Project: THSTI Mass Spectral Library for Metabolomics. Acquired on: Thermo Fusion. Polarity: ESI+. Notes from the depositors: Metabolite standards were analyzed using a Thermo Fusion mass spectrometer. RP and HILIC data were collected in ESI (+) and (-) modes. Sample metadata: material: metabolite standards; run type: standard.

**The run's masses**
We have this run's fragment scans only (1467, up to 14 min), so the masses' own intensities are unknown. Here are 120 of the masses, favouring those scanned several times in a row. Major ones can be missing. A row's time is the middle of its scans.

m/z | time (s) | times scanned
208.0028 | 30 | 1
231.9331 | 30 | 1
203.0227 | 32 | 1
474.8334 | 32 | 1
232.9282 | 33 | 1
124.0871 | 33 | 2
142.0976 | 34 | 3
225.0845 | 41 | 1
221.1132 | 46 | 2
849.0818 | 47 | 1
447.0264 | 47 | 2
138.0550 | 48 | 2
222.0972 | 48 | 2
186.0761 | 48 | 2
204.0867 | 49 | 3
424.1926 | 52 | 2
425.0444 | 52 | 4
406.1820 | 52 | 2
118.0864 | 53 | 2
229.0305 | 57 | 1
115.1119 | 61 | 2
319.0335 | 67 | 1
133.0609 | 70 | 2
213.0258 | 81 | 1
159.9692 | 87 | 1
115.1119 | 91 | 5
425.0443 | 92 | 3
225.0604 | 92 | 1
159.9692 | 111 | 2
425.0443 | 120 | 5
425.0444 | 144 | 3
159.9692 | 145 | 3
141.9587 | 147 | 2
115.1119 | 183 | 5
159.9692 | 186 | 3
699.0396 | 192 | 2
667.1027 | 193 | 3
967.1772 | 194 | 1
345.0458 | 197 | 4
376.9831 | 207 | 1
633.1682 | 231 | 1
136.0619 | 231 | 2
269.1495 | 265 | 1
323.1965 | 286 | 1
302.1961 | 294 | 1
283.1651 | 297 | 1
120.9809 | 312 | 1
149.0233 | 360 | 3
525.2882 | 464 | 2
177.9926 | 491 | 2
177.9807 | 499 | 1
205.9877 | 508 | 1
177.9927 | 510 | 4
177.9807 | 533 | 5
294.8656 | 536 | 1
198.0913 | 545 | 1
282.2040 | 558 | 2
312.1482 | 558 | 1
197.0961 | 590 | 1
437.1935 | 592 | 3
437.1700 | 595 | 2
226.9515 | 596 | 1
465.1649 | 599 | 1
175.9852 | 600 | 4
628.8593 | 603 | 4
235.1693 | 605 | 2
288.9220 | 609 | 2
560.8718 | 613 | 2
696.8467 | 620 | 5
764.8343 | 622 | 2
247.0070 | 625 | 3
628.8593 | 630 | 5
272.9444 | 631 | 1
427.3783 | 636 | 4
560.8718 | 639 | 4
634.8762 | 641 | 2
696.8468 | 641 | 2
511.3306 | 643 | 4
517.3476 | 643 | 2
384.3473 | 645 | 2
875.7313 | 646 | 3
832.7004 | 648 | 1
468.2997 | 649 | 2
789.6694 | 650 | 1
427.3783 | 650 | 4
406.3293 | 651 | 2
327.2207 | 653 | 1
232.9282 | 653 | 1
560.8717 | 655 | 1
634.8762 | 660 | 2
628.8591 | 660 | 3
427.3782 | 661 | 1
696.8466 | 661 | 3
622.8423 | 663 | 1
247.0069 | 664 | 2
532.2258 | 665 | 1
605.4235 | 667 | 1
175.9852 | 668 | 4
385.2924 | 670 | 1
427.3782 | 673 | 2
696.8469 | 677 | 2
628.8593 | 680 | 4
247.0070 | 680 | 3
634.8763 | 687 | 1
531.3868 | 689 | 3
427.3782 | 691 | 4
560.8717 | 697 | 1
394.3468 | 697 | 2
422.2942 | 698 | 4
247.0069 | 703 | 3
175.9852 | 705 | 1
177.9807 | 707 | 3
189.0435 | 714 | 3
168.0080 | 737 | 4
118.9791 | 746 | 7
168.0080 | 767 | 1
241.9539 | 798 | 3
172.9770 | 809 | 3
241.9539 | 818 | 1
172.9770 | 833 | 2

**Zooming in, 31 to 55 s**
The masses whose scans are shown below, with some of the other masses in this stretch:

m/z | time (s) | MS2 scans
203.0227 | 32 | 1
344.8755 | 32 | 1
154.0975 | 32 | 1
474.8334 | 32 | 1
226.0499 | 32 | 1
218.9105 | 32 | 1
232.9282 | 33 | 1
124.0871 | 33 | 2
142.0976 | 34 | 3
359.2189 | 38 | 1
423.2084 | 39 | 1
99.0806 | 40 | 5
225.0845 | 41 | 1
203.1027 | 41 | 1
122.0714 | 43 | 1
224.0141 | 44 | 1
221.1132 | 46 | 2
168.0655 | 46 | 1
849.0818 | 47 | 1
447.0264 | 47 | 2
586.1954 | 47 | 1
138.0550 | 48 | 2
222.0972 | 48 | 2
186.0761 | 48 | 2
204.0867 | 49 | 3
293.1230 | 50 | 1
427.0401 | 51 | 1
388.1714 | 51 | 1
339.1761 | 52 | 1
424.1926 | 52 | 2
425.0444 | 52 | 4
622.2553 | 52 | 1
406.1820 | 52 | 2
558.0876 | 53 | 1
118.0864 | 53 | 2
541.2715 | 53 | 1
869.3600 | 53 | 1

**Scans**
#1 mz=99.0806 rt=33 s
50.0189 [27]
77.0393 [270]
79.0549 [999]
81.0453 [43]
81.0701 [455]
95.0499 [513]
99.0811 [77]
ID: C6H11O+; most likely C6H10O as [M+H]+. No structure assigned.

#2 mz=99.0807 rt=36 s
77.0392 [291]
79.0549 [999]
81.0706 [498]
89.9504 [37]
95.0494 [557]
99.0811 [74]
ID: C6H11O+; most likely C6H10O as [M+H]+. No structure assigned.

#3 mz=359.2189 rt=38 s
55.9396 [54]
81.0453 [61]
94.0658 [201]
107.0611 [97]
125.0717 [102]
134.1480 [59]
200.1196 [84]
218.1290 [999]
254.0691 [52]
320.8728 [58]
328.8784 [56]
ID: Low-mass fragments fit 125.0717 C6H9N2O+, 107.0611 C6H7N2+, 94.0658 C6H8N+, 81.0453 C4H5N2+. Tentative formulas, best first: C18H27N6O2+, score 0.27. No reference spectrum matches.

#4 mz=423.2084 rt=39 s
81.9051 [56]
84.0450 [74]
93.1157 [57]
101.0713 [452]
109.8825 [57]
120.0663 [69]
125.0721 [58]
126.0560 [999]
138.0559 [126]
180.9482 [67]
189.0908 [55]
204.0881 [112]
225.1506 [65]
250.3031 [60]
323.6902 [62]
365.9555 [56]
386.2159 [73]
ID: Low-mass fragments fit 138.0559 C7H8NO2+, 120.0663 C4H10NO3+, 101.0713 C4H9N2O+, 84.0450 C4H6NO+. No formula scored well. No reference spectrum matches.

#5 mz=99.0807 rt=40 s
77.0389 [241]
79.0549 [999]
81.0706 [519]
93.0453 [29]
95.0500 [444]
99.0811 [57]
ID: C6H11O+; most likely C6H10O as [M+H]+. No structure assigned.

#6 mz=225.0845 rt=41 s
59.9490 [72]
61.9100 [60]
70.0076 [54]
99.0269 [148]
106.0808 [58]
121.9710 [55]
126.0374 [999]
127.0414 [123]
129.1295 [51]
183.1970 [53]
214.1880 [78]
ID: Composition C8H14N2NaO4+; not identified further. This ion alone may not settle the call. Much of the strong signal is not assigned to this ion.

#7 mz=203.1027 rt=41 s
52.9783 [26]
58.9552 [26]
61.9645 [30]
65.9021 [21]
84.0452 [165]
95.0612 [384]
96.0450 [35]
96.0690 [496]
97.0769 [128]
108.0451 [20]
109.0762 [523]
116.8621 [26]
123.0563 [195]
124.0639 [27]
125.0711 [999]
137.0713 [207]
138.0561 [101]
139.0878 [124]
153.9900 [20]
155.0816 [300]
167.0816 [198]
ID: C8H15N2O4+; most likely C8H14N2O4 as [M+H]+. No structure assigned. Class: Azoles.
Annotated peaks: 84.0452 = C4H6NO+; 95.0612 = C5H7N2+; 97.0769 = C5H9N2+; 109.0762 = C6H9N2+; 123.0563 = C6H7N2O+; 125.0711 = C6H9N2O+; 137.0713 = C7H9N2O+; 138.0561 = C7H8NO2+; 139.0878 = C7H11N2O+; 155.0816 = C7H11N2O2+; 167.0816 = C8H11N2O2+
Possible structures for C8H14N2O4 [M+H]+ (probability): 13% Cc1ncc(C(O)C(O)C(O)CO)[nH]1 (in silico); 4% Cn1cnc(C(O)C(O)C(O)CO)c1 (in silico); 83% not listed

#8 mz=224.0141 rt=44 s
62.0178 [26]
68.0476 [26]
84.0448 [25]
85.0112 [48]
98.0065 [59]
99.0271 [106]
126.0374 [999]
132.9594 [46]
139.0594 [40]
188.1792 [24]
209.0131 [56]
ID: [M+H]+ of C6H10NO4PS, probably 4-methyl-5-hydroxyethylthiazole phosphate, Cc1ncsc1CCOP(=O)(O)O.
Annotated peaks: 85.0112 = C4H5S+; 98.0065 = C4H4NS+; 99.0271 = C5H7S+; 126.0374 = C6H8NS+
Possible structures for C6H10NO4PS [M+H]+ (probability): 78% 4-methyl-5-hydroxyethylthiazole phosphate, Cc1ncsc1CCOP(=O)(O)O; 22% not listed

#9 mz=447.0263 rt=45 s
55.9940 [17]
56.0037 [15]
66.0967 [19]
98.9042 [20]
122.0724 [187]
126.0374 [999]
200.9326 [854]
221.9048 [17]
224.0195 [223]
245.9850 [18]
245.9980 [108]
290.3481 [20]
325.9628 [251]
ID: [M+Na]+ of C12H18N4O7P2S; best candidate, uncertain: Thiamine pyrophosphate, Cc1ncc(C[n+]2csc(CCOP(=O)([O-])OP(=O)(O)O)c2C)c(N)n1.
Annotated peaks: 122.0724 = C6H8N3+; 126.0374 = C6H8NS+
Possible structures for C12H18N4O7P2S [M+Na]+ (probability): 70% Thiamine pyrophosphate, Cc1ncc(C[n+]2csc(CCOP(=O)([O-])OP(=O)(O)O)c2C)c(N)n1; 30% not listed

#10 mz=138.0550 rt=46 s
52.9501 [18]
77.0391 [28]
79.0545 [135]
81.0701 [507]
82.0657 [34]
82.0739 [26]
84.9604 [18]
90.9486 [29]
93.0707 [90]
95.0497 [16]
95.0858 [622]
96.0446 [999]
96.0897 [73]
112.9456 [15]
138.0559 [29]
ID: Composition C7H8NO2+; not identified further. Possibly formed in the source.
Annotated peaks: 79.0545 = C6H7+; 96.0446 = C5H6NO+; 138.0559 = C7H8NO2+ (precursor)

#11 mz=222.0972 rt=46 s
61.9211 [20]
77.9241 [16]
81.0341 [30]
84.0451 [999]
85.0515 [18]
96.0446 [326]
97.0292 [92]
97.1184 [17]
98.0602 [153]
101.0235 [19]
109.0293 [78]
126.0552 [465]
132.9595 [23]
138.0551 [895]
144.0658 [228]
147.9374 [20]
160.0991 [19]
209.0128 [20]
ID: C8H16NO6+; most likely C8H15NO6 as [M+H]+. No structure assigned.
Annotated peaks: 84.0451 = C4H6NO+; 96.0446 = C5H6NO+; 97.0292 = C5H5O2+; 98.0602 = C5H8NO+; 109.0293 = C6H5O2+; 126.0552 = C6H8NO2+; 138.0551 = C7H8NO2+; 144.0658 = C6H10NO3+
Possible structures for C8H15NO6 [M+H]+ (probability): 37% N-acetylglucosamine, CC(=O)NC1C(O)OC(CO)C(O)C1O; 11% N-Acetyl-D-Mannosamine, CC(=O)NC(C=O)C(O)C(O)C(O)CO; 4% CC(=O)NC(C(=O)C(O)CO)C(O)CO; 48% not listed

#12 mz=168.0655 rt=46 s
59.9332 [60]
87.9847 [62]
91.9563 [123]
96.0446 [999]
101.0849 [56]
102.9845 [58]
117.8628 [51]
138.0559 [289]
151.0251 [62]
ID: Composition C8H10NO3+; not identified further. This ion alone may not settle the call.
Annotated peaks: 96.0446 = C5H6NO+; 138.0559 = C7H8NO2+

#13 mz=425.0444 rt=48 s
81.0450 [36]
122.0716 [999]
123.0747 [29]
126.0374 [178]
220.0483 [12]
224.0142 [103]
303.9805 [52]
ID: Elutes with scan 9, and together they fit one molecule, C12H18N4O7P2S, as [M+Na]+ there and [M+H]+ here. The ion is then C12H19N4O7P2S+.
Annotated peaks: 122.0716 = C6H8N3+; 126.0374 = C6H8NS+

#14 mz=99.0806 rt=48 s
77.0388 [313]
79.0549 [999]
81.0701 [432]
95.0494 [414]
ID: C6H11O+; most likely C6H10O as [M+H]+. No structure assigned.

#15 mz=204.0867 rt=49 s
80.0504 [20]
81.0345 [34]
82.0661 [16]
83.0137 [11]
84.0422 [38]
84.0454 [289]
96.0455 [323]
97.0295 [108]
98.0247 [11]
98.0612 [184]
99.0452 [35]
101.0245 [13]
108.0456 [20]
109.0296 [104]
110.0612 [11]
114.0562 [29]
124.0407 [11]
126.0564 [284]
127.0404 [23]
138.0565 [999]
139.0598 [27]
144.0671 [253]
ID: Elutes with scan 11, and together they fit one molecule, C8H15NO6, as [M+H]+ there and [M+H-H2O]+ here. That would make the ion C8H14NO5+.
Annotated peaks: 84.0454 = C4H6NO+; 96.0455 = C5H6NO+; 97.0295 = C5H5O2+; 98.0612 = C5H8NO+; 109.0296 = C6H5O2+; 126.0564 = C6H8NO2+

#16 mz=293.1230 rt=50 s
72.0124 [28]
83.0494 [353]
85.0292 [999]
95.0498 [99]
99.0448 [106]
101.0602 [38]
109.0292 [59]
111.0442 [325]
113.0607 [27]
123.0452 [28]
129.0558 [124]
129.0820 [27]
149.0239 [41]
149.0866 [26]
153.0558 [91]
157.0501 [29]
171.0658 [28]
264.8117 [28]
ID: Composition C12H21O8+; not identified further.
Annotated peaks: 83.0494 = C5H7O+; 85.0292 = C4H5O2+; 95.0498 = C6H7O+; 99.0448 = C5H7O2+; 109.0292 = C6H5O2+; 111.0442 = C6H7O2+; 129.0558 = C6H9O3+; 149.0239 = C8H5O3+; 153.0558 = C8H9O3+
Possible structures for C12H22O9 [M+H-H2O]+ (probability): 21% alpha-Rha-(1->2)-Rha, CC1OC(OC2C(O)OC(C)C(O)C2O)C(O)C(O)C1O; 4% CC1OC(OC2C(C)OC(O)C(O)C2O)C(O)C(O)C1O; 75% not listed

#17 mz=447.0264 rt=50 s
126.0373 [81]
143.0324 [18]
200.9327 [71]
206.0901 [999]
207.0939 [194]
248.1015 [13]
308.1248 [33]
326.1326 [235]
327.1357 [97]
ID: [M+Na]+ of C12H18N4O7P2S; best candidate, uncertain: Thiamine pyrophosphate, Cc1ncc(C[n+]2csc(CCOP(=O)([O-])OP(=O)(O)O)c2C)c(N)n1. This scan alone may not settle the call.
Annotated peaks: 126.0373 = C6H8NS+; 206.0901 = C8H13N3NaO2+
Possible structures for C12H18N4O7P2S [M+Na]+ (probability): 64% Thiamine pyrophosphate, Cc1ncc(C[n+]2csc(CCOP(=O)([O-])OP(=O)(O)O)c2C)c(N)n1; 36% not listed

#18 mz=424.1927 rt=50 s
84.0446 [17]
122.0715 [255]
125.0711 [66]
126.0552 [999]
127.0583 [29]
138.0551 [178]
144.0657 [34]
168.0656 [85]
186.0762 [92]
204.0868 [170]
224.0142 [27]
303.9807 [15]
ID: C16H30N3O10+; most likely C16H29N3O10 as [M+H]+. No structure assigned.
Annotated peaks: 122.0715 = C6H8N3+; 125.0711 = C6H9N2O+; 126.0552 = C6H8NO2+; 138.0551 = C7H8NO2+; 168.0656 = C8H10NO3+; 186.0762 = C8H12NO4+; 204.0868 = C8H14NO5+

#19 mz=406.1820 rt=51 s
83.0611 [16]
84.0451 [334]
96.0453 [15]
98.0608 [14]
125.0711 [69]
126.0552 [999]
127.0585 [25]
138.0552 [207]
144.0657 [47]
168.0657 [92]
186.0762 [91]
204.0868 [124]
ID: C16H28N3O9+; most likely C16H27N3O9 as [M+H]+. No structure assigned. Class: Organooxygen compounds.
Annotated peaks: 84.0451 = C4H6NO+; 125.0711 = C6H9N2O+; 126.0552 = C6H8NO2+; 138.0552 = C7H8NO2+; 144.0657 = C6H10NO3+; 168.0657 = C8H10NO3+; 186.0762 = C8H12NO4+; 204.0868 = C8H14NO5+

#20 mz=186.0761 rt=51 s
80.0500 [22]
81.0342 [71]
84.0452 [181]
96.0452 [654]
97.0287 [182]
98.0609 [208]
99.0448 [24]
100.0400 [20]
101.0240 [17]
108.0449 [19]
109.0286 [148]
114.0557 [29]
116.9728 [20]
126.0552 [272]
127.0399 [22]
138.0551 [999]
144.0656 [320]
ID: Elutes with scan 11, and the two masses fit one molecule, C8H15NO6, as [M+H]+ there and [M+H-2H2O]+ here. The ion is then C8H12NO4+.
Annotated peaks: 81.0342 = C5H5O+; 84.0452 = C4H6NO+; 96.0452 = C5H6NO+; 97.0287 = C5H5O2+; 98.0609 = C5H8NO+; 109.0286 = C6H5O2+; 126.0552 = C6H8NO2+; 138.0551 = C7H8NO2+; 144.0656 = C6H10NO3+

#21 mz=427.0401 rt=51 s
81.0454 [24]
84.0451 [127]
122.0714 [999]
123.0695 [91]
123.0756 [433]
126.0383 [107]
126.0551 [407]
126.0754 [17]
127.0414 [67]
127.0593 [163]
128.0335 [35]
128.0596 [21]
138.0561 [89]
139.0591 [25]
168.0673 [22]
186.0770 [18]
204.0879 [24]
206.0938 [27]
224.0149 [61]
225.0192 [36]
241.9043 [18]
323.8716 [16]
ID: Low-mass fragments fit 126.0551 C6H8NO2+, 122.0714 C6H8N3+, 84.0451 C4H6NO+. No formula scored well. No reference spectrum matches.

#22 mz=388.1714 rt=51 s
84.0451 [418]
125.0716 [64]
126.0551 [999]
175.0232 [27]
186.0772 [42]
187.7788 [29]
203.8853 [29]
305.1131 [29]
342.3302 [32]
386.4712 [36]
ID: Composition C16H26N3O8+; not identified further. This ion alone may not settle the call.
Annotated peaks: 84.0451 = C4H6NO+; 125.0716 = C6H9N2O+; 126.0551 = C6H8NO2+; 186.0772 = C8H12NO4+

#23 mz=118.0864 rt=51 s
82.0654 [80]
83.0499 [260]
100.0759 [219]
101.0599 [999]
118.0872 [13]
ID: Composition C5H12NO2+; not identified further.
Annotated peaks: 82.0654 = C5H8N+; 83.0499 = C5H7O+; 100.0759 = C5H10NO+; 101.0599 = C5H9O2+; 118.0872 = C5H12NO2+ (precursor)

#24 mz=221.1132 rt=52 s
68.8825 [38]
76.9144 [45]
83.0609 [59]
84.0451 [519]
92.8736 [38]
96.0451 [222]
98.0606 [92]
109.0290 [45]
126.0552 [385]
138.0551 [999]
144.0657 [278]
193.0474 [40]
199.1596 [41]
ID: C8H17N2O5+; most likely C8H16N2O5 as [M+H]+. No structure assigned. Class: Organooxygen compounds.
Annotated peaks: 83.0609 = C4H7N2+; 84.0451 = C4H6NO+; 96.0451 = C5H6NO+; 98.0606 = C5H8NO+; 109.0290 = C6H5O2+; 126.0552 = C6H8NO2+; 138.0551 = C7H8NO2+; 144.0657 = C6H10NO3+
Possible structures for C8H16N2O5 [M+H]+ (probability): 29% 2-acetamido-2-deoxy-beta-d-glucosylamine, CC(=O)NC1C(N)OC(CO)C(O)C1O; 5% CC(=O)NC1C(O)OC(CO)C(O)C1N; 4% CC(=O)NC1OC(CO)C(O)C(O)C1N; 62% not listed

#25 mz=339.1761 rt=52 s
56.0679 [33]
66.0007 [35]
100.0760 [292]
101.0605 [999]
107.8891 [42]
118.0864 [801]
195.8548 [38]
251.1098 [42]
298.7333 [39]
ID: Tentative formulas, best first: C13H27N2O8+, score 0.78. Under C13H27N2O8+: assigned ions: 118.0864 C5H12NO2+, 101.0605 C5H9O2+, 100.0760 C5H10NO+. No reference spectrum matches.

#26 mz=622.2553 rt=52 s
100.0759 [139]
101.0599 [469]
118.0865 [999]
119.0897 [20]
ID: Ion formula probably C23H44NO18+.
Annotated peaks: 100.0759 = C5H10NO+; 101.0599 = C5H9O2+; 118.0865 = C5H12NO2+
Possible structures for C23H43NO18 [M+H]+ (probability): 40% CNC(COC1OC(CO)C(O)C(O)C1O)(COC1OC(CO)C(O)C(O)C1O)COC1OC(CO)C(O)C(O)C1O; 60% not listed

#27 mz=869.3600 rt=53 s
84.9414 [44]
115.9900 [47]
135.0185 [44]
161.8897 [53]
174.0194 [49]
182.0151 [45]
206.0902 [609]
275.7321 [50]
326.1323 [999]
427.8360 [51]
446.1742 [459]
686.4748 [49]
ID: Elutes with scan 18, and together they fit one molecule, C16H29N3O10, as [M+H]+ there and [2M+Na]+ here. That would make the ion C32H58N6NaO20+.
Annotated peaks: 206.0902 = C8H13N3NaO2+; 326.1323 = C9H20N5O8+

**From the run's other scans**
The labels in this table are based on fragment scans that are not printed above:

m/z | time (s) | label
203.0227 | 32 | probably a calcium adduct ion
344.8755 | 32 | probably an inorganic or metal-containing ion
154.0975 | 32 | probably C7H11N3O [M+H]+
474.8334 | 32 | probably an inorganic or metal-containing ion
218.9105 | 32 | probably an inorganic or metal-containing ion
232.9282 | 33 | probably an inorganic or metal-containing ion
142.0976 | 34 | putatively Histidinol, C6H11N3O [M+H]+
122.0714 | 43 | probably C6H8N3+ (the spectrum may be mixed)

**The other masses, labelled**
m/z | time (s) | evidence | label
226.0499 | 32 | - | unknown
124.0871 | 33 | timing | probably [M+H-H2O]+ of the molecule that gives 142.0976 (putatively Histidinol)
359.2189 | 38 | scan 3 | unknown
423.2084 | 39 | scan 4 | unknown
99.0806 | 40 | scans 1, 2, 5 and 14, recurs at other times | probably C6H10O [M+H]+ (perhaps background, or a peak's tail)
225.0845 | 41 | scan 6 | probably C8H14N2NaO4+ (the spectrum may be mixed)
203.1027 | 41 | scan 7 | probably C8H14N2O4 [M+H]+
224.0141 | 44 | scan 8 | likely 4-methyl-5-hydroxyethylthiazole phosphate, C6H10NO4PS [M+H]+
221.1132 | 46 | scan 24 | probably C8H16N2O5 [M+H]+
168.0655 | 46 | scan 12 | probably C8H10NO3+
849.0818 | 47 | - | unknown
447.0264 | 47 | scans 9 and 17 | tentatively Thiamine pyrophosphate, C12H18N4O7P2S [M+Na]+
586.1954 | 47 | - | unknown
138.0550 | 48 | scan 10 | C7H8NO2+
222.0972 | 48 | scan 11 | probably C8H15NO6 [M+H]+
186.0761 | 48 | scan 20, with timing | probably [M+H-2H2O]+ of the molecule that gives 222.0972 (C8H15NO6)
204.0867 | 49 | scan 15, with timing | probably [M+H-H2O]+ of the molecule that gives 222.0972 (C8H15NO6)
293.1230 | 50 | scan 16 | C12H21O8+
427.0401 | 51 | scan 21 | unknown
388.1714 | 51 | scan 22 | probably C16H26N3O8+
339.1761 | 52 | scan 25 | unknown
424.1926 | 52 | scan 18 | probably C16H29N3O10 [M+H]+
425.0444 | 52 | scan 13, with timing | probably [M+H]+ of the molecule that gives 447.0264 (tentatively Thiamine pyrophosphate)
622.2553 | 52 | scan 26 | tentatively C23H44NO18+
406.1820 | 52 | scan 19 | probably C16H27N3O9 [M+H]+
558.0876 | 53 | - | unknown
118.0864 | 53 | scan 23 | C5H12NO2+
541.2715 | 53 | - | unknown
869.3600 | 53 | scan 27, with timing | probably [2M+Na]+ of the molecule that gives 424.1926 (C16H29N3O10)

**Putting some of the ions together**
- At 34 s, 2 masses probably come from one molecule, putatively Histidinol (C6H11N3O): 142.0976 [M+H]+ and 124.0871 [M+H-H2O]+.
- At 47 s, 2 masses probably come from one molecule, tentatively Thiamine pyrophosphate (C12H18N4O7P2S): 447.0264 [M+Na]+ and 425.0444 [M+H]+.
- At 48 s, 3 masses probably come from one molecule, C8H15NO6: 222.0972 [M+H]+, 204.0867 [M+H-H2O]+ and 186.0761 [M+H-2H2O]+.
- At 52 s, 2 masses probably come from one molecule, C16H29N3O10: 424.1926 [M+H]+ and 869.3600 [2M+Na]+.